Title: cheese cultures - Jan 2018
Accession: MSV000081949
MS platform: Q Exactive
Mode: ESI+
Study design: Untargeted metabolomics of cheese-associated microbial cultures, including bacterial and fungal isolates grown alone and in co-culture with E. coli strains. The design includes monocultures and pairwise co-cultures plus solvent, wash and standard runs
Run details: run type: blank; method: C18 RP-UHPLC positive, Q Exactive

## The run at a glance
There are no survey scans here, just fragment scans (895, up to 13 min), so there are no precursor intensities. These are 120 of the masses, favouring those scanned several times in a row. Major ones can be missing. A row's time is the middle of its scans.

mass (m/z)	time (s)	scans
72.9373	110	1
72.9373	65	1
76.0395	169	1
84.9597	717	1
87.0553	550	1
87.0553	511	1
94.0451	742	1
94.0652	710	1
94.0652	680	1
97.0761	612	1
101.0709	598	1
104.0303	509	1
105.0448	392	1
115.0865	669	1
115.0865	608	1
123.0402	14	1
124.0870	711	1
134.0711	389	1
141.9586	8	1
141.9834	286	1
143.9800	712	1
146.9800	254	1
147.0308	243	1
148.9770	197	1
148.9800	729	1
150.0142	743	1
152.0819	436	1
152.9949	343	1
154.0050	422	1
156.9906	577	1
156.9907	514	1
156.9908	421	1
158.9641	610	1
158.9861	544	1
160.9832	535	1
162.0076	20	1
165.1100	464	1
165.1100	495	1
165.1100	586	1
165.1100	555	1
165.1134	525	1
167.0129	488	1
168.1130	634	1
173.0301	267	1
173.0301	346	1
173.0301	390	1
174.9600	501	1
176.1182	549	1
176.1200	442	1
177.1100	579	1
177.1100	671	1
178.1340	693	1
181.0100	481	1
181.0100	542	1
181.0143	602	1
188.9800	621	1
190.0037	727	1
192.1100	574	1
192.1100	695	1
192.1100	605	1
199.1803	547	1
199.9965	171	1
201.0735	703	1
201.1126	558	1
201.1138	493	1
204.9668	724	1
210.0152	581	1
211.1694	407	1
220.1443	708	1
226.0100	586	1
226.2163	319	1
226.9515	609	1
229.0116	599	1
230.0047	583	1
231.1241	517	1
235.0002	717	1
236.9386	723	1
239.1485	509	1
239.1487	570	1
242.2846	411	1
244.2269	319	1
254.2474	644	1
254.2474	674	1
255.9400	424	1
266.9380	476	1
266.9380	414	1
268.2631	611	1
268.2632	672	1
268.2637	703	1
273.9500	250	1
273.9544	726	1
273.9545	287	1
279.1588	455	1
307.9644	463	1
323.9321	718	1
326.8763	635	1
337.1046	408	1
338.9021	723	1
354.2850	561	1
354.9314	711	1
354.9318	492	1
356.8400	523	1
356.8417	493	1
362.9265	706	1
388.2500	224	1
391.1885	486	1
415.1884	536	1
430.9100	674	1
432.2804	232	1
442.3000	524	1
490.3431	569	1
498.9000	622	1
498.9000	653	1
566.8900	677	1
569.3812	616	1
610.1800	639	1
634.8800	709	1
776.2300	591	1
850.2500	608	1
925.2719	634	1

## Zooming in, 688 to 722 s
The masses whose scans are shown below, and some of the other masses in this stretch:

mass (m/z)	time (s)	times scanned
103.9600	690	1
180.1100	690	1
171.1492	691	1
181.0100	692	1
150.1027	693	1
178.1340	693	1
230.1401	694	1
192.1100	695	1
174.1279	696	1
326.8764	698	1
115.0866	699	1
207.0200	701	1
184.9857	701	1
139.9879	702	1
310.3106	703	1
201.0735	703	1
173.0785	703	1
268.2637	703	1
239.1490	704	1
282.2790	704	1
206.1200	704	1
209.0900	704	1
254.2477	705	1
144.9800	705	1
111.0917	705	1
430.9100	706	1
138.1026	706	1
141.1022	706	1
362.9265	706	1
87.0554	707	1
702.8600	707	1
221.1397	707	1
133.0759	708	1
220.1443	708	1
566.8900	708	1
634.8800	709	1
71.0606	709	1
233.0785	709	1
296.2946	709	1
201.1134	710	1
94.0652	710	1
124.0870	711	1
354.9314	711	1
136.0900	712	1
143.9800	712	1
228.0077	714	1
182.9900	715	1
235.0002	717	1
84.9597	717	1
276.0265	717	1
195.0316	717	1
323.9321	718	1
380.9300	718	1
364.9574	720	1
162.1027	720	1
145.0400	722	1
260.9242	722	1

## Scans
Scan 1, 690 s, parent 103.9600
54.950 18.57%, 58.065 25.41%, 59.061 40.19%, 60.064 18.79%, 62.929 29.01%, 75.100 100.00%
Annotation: Unknown.

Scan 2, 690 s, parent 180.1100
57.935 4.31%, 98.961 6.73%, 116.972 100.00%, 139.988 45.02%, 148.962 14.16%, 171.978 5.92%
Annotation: Likely inorganic or metal-containing ion. (p = 0.80)

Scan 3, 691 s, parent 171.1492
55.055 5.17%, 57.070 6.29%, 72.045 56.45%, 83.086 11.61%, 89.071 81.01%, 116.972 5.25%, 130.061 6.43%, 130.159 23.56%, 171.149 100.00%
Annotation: Tentatively 3-Cyclohexyl-1,1-dimethylurea, CN(C)C(=O)NC1CCCCC1 (C9H18N2O, [M+H]+). (p = 0.54).
Possible structures for C9H18N2O [M+H]+ (probability):
- 0.54 3-Cyclohexyl-1,1-dimethylurea, CN(C)C(=O)NC1CCCCC1
- 0.46 other
Peak assignments:
- 171.149 C9H19N2O+ precursor
- 89.071 C3H9N2O+
- 83.086 C6H11+
- 72.045 C3H6NO+
- 57.070 C4H9+
- 55.055 C4H7+

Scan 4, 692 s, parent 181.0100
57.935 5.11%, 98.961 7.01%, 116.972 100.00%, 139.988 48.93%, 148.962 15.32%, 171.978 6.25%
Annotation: Likely inorganic or metal-containing ion. (p = 0.80)

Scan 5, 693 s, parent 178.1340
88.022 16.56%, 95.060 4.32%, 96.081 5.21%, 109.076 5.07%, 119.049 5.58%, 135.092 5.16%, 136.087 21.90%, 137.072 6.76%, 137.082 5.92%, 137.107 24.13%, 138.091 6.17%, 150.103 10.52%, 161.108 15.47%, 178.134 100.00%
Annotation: Tentative composition C10H16N3+. (p = 0.78).
Peak assignments:
- 178.134 C10H16N3+ precursor
- 161.108 C10H13N2+
- 150.103 C8H12N3+
- 137.107 C8H13N2+
- 136.087 C7H10N3+
- 135.092 C8H11N2+
- 109.076 C6H9N2+
- 96.081 C6H10N+
- 95.060 C5H7N2+

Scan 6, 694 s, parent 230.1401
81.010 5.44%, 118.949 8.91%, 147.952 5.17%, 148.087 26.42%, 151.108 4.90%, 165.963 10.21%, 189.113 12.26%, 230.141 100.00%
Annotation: The ion is C12H16N5+. A better scan would help confirm this. (p = 0.98).
Peak assignments:
- 230.141 C12H16N5+ precursor
- 189.113 C10H13N4+
- 148.087 C8H10N3+

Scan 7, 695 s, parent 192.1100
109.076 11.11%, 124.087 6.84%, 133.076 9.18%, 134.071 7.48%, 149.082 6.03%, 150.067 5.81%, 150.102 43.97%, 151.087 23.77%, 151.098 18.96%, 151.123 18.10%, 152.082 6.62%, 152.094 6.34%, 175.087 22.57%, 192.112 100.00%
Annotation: Unknown.

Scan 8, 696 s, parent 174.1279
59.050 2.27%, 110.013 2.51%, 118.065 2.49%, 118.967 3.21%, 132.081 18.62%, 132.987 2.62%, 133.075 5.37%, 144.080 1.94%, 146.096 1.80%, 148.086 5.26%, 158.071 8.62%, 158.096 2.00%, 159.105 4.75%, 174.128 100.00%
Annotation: Tentatively 2,2,4-Trimethyl-1,2-dihydroquinoline, CC1=CC(C)(C)Nc2ccccc21 (C12H15N, [M+H]+).

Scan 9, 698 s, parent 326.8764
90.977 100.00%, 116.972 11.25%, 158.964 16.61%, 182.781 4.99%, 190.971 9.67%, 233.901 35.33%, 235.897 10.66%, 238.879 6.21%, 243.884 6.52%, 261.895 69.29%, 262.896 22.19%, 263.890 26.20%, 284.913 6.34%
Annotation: Likely inorganic or metal-containing ion. (p = 0.80)

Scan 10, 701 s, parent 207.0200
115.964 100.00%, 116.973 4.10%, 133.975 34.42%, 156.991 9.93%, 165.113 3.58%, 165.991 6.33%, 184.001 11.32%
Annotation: Likely inorganic or metal-containing ion. A better scan would help confirm this. (p = 0.58)

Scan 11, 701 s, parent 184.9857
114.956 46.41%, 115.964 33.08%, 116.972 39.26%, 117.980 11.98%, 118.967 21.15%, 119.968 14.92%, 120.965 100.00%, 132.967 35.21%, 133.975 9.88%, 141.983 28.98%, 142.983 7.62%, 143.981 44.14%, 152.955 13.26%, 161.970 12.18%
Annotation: Likely inorganic or metal-containing ion. (p = 0.80)

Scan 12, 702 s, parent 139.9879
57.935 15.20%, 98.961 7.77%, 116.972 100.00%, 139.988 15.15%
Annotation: Probably not a sample metabolite as such: nickel adduct ion, NiC4H6N2+. (p = 0.60)

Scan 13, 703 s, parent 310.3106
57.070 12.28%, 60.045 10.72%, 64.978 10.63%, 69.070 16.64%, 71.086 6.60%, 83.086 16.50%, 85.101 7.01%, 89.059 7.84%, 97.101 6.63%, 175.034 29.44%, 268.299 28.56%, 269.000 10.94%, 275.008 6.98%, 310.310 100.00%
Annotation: Tentative composition C20H40NO+. A better scan would help confirm this. (p = 0.83).
Peak assignments:
- 310.310 C20H40NO+ precursor
- 268.299 C18H38N+
- 97.101 C7H13+
- 85.101 C6H13+
- 83.086 C6H11+
- 71.086 C5H11+
- 69.070 C5H9+
- 60.045 C2H6NO+
- 57.070 C4H9+

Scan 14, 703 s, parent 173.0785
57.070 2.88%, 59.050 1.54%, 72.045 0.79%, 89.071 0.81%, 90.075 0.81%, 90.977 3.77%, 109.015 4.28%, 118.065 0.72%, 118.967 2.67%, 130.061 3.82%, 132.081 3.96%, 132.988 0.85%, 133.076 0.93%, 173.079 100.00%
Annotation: Tentative composition C6H14NaO4+.

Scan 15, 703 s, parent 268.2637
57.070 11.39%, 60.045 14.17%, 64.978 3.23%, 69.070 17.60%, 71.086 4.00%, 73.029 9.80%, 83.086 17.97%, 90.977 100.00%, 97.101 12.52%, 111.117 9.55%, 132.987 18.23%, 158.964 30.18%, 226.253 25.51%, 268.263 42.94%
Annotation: Tentative composition C17H34NO+. A better scan would help confirm this. Much of the strong signal is not assigned to this ion.

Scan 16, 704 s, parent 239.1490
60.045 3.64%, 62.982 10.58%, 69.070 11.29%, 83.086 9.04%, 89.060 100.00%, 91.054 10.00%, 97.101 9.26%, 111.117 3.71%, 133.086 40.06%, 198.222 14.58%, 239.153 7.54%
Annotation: Tentatively pentaethylene glycol, OCCOCCOCCOCCOCCO (C10H22O6, [M+H]+). (p = 0.56).
Possible structures for C10H22O6 [M+H]+ (probability):
- 0.56 pentaethylene glycol, OCCOCCOCCOCCOCCO
- 0.44 other
Peak assignments:
- 133.086 C6H13O3+
- 97.101 C7H13+
- 91.054 C7H7+
- 89.060 C4H9O2+
- 83.086 C6H11+
- 69.070 C5H9+

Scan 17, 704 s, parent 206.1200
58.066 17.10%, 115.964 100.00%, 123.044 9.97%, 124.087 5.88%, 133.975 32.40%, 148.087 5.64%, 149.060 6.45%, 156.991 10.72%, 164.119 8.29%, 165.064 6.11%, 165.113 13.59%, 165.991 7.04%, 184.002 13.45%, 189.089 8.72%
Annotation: Tentative composition C12H16NO2+. The call may need more than this one scan. Much of the strong signal is not assigned to this ion.

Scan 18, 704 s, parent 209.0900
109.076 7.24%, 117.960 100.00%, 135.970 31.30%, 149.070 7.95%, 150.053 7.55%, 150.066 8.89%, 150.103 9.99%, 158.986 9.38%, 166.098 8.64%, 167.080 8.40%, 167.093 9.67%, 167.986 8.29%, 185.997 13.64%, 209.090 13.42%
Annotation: Tentative composition C8H14N2NaO3+. This ion alone may not settle the call. Much of the strong signal is not assigned to this ion.

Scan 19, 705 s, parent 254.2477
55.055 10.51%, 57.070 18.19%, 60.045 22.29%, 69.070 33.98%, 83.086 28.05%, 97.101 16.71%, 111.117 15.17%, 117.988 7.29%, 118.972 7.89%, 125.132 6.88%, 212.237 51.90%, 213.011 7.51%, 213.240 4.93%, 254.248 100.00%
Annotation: Likely formula C16H31NO ([M+H]+, ion C16H32NO+). (p = 0.81).
Peak assignments:
- 254.248 C16H32NO+ precursor
- 212.237 C14H30N+
- 125.132 C9H17+
- 111.117 C8H15+
- 97.101 C7H13+
- 83.086 C6H11+
- 69.070 C5H9+
- 60.045 C2H6NO+
- 57.070 C4H9+
- 55.055 C4H7+

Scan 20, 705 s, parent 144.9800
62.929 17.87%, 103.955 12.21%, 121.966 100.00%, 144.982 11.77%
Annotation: Likely inorganic or metal-containing ion. A better scan would help confirm this. (p = 0.75)

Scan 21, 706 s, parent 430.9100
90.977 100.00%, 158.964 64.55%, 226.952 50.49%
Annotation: Likely salt cluster ion. (p = 0.80)

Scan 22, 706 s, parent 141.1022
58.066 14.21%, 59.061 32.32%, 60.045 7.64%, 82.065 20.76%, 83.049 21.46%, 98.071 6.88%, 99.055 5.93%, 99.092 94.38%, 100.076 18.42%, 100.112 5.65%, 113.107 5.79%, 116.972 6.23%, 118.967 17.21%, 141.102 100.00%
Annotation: Likely formula C7H12N2O ([M+H]+, ion C7H13N2O+). (p = 0.83).
Peak assignments:
- 141.102 C7H13N2O+ precursor
- 113.107 C6H13N2+
- 100.076 C5H10NO+
- 99.092 C5H11N2+
- 99.055 C4H7N2O+
- 83.049 C5H7O+
- 82.065 C5H8N+
- 60.045 C2H6NO+
- 59.061 C2H7N2+
- 58.066 C3H8N+

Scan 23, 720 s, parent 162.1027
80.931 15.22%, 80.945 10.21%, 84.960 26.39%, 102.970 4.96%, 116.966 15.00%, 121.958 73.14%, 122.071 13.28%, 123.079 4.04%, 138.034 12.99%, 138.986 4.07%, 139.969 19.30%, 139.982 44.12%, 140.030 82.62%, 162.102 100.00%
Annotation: Tentative composition C9H12N3+. The call may need more than this one scan. Much of the strong signal is not assigned to this ion.

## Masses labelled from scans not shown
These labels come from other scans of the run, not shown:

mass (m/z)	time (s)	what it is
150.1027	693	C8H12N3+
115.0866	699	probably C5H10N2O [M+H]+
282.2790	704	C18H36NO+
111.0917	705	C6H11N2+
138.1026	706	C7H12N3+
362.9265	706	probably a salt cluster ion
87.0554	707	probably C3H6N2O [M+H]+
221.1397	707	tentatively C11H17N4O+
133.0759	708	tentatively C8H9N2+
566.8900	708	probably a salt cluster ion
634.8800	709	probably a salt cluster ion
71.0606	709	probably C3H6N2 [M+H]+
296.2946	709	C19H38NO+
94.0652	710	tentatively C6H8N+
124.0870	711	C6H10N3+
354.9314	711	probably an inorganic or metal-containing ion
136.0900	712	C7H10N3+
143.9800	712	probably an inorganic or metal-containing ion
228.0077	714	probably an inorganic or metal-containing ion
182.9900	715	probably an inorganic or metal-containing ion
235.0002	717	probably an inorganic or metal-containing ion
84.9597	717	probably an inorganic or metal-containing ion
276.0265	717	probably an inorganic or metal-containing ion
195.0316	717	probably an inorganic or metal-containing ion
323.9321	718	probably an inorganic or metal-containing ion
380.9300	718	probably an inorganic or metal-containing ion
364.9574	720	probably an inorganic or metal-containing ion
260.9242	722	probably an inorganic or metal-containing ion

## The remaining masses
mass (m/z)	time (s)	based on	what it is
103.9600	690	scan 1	no label
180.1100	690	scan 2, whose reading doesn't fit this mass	no label
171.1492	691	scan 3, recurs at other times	tentatively 3-Cyclohexyl-1,1-dimethylurea, C9H18N2O [M+H]+ (perhaps background, or a peak's tail)
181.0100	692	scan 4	probably an inorganic or metal-containing ion
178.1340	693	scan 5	tentatively C10H16N3+
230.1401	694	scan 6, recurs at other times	probably C12H16N5+ (perhaps background, or a peak's tail)
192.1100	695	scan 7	no label
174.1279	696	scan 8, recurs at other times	tentatively 2,2,4-Trimethyl-1,2-dihydroquinoline, C12H15N [M+H]+, usually a lab contaminant (perhaps background, or a peak's tail)
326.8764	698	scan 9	probably an inorganic or metal-containing ion
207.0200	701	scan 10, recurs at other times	probably an inorganic or metal-containing ion (perhaps background, or a peak's tail)
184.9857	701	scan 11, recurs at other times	probably an inorganic or metal-containing ion (perhaps background, or a peak's tail)
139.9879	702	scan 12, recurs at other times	probably a nickel adduct ion (perhaps background, or a peak's tail)
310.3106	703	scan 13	tentatively C20H40NO+
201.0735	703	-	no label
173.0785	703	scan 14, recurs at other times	tentatively C6H14NaO4+ (perhaps background, or a peak's tail)
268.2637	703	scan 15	tentatively C17H34NO+ (the spectrum may be mixed)
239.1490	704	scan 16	tentatively pentaethylene glycol, C10H22O6 [M+H]+, usually a lab contaminant
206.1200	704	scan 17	tentatively C12H16NO2+ (the spectrum may be mixed)
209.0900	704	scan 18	tentatively C8H14N2NaO3+ (the spectrum may be mixed)
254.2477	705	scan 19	probably C16H31NO [M+H]+
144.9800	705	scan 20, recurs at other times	probably an inorganic or metal-containing ion (perhaps background, or a peak's tail)
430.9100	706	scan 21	probably a salt cluster ion
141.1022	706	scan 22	probably C7H12N2O [M+H]+
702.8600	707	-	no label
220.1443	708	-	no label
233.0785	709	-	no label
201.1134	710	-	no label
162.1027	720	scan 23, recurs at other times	tentatively C9H12N3+ (the spectrum may be mixed) (perhaps background, or a peak's tail)
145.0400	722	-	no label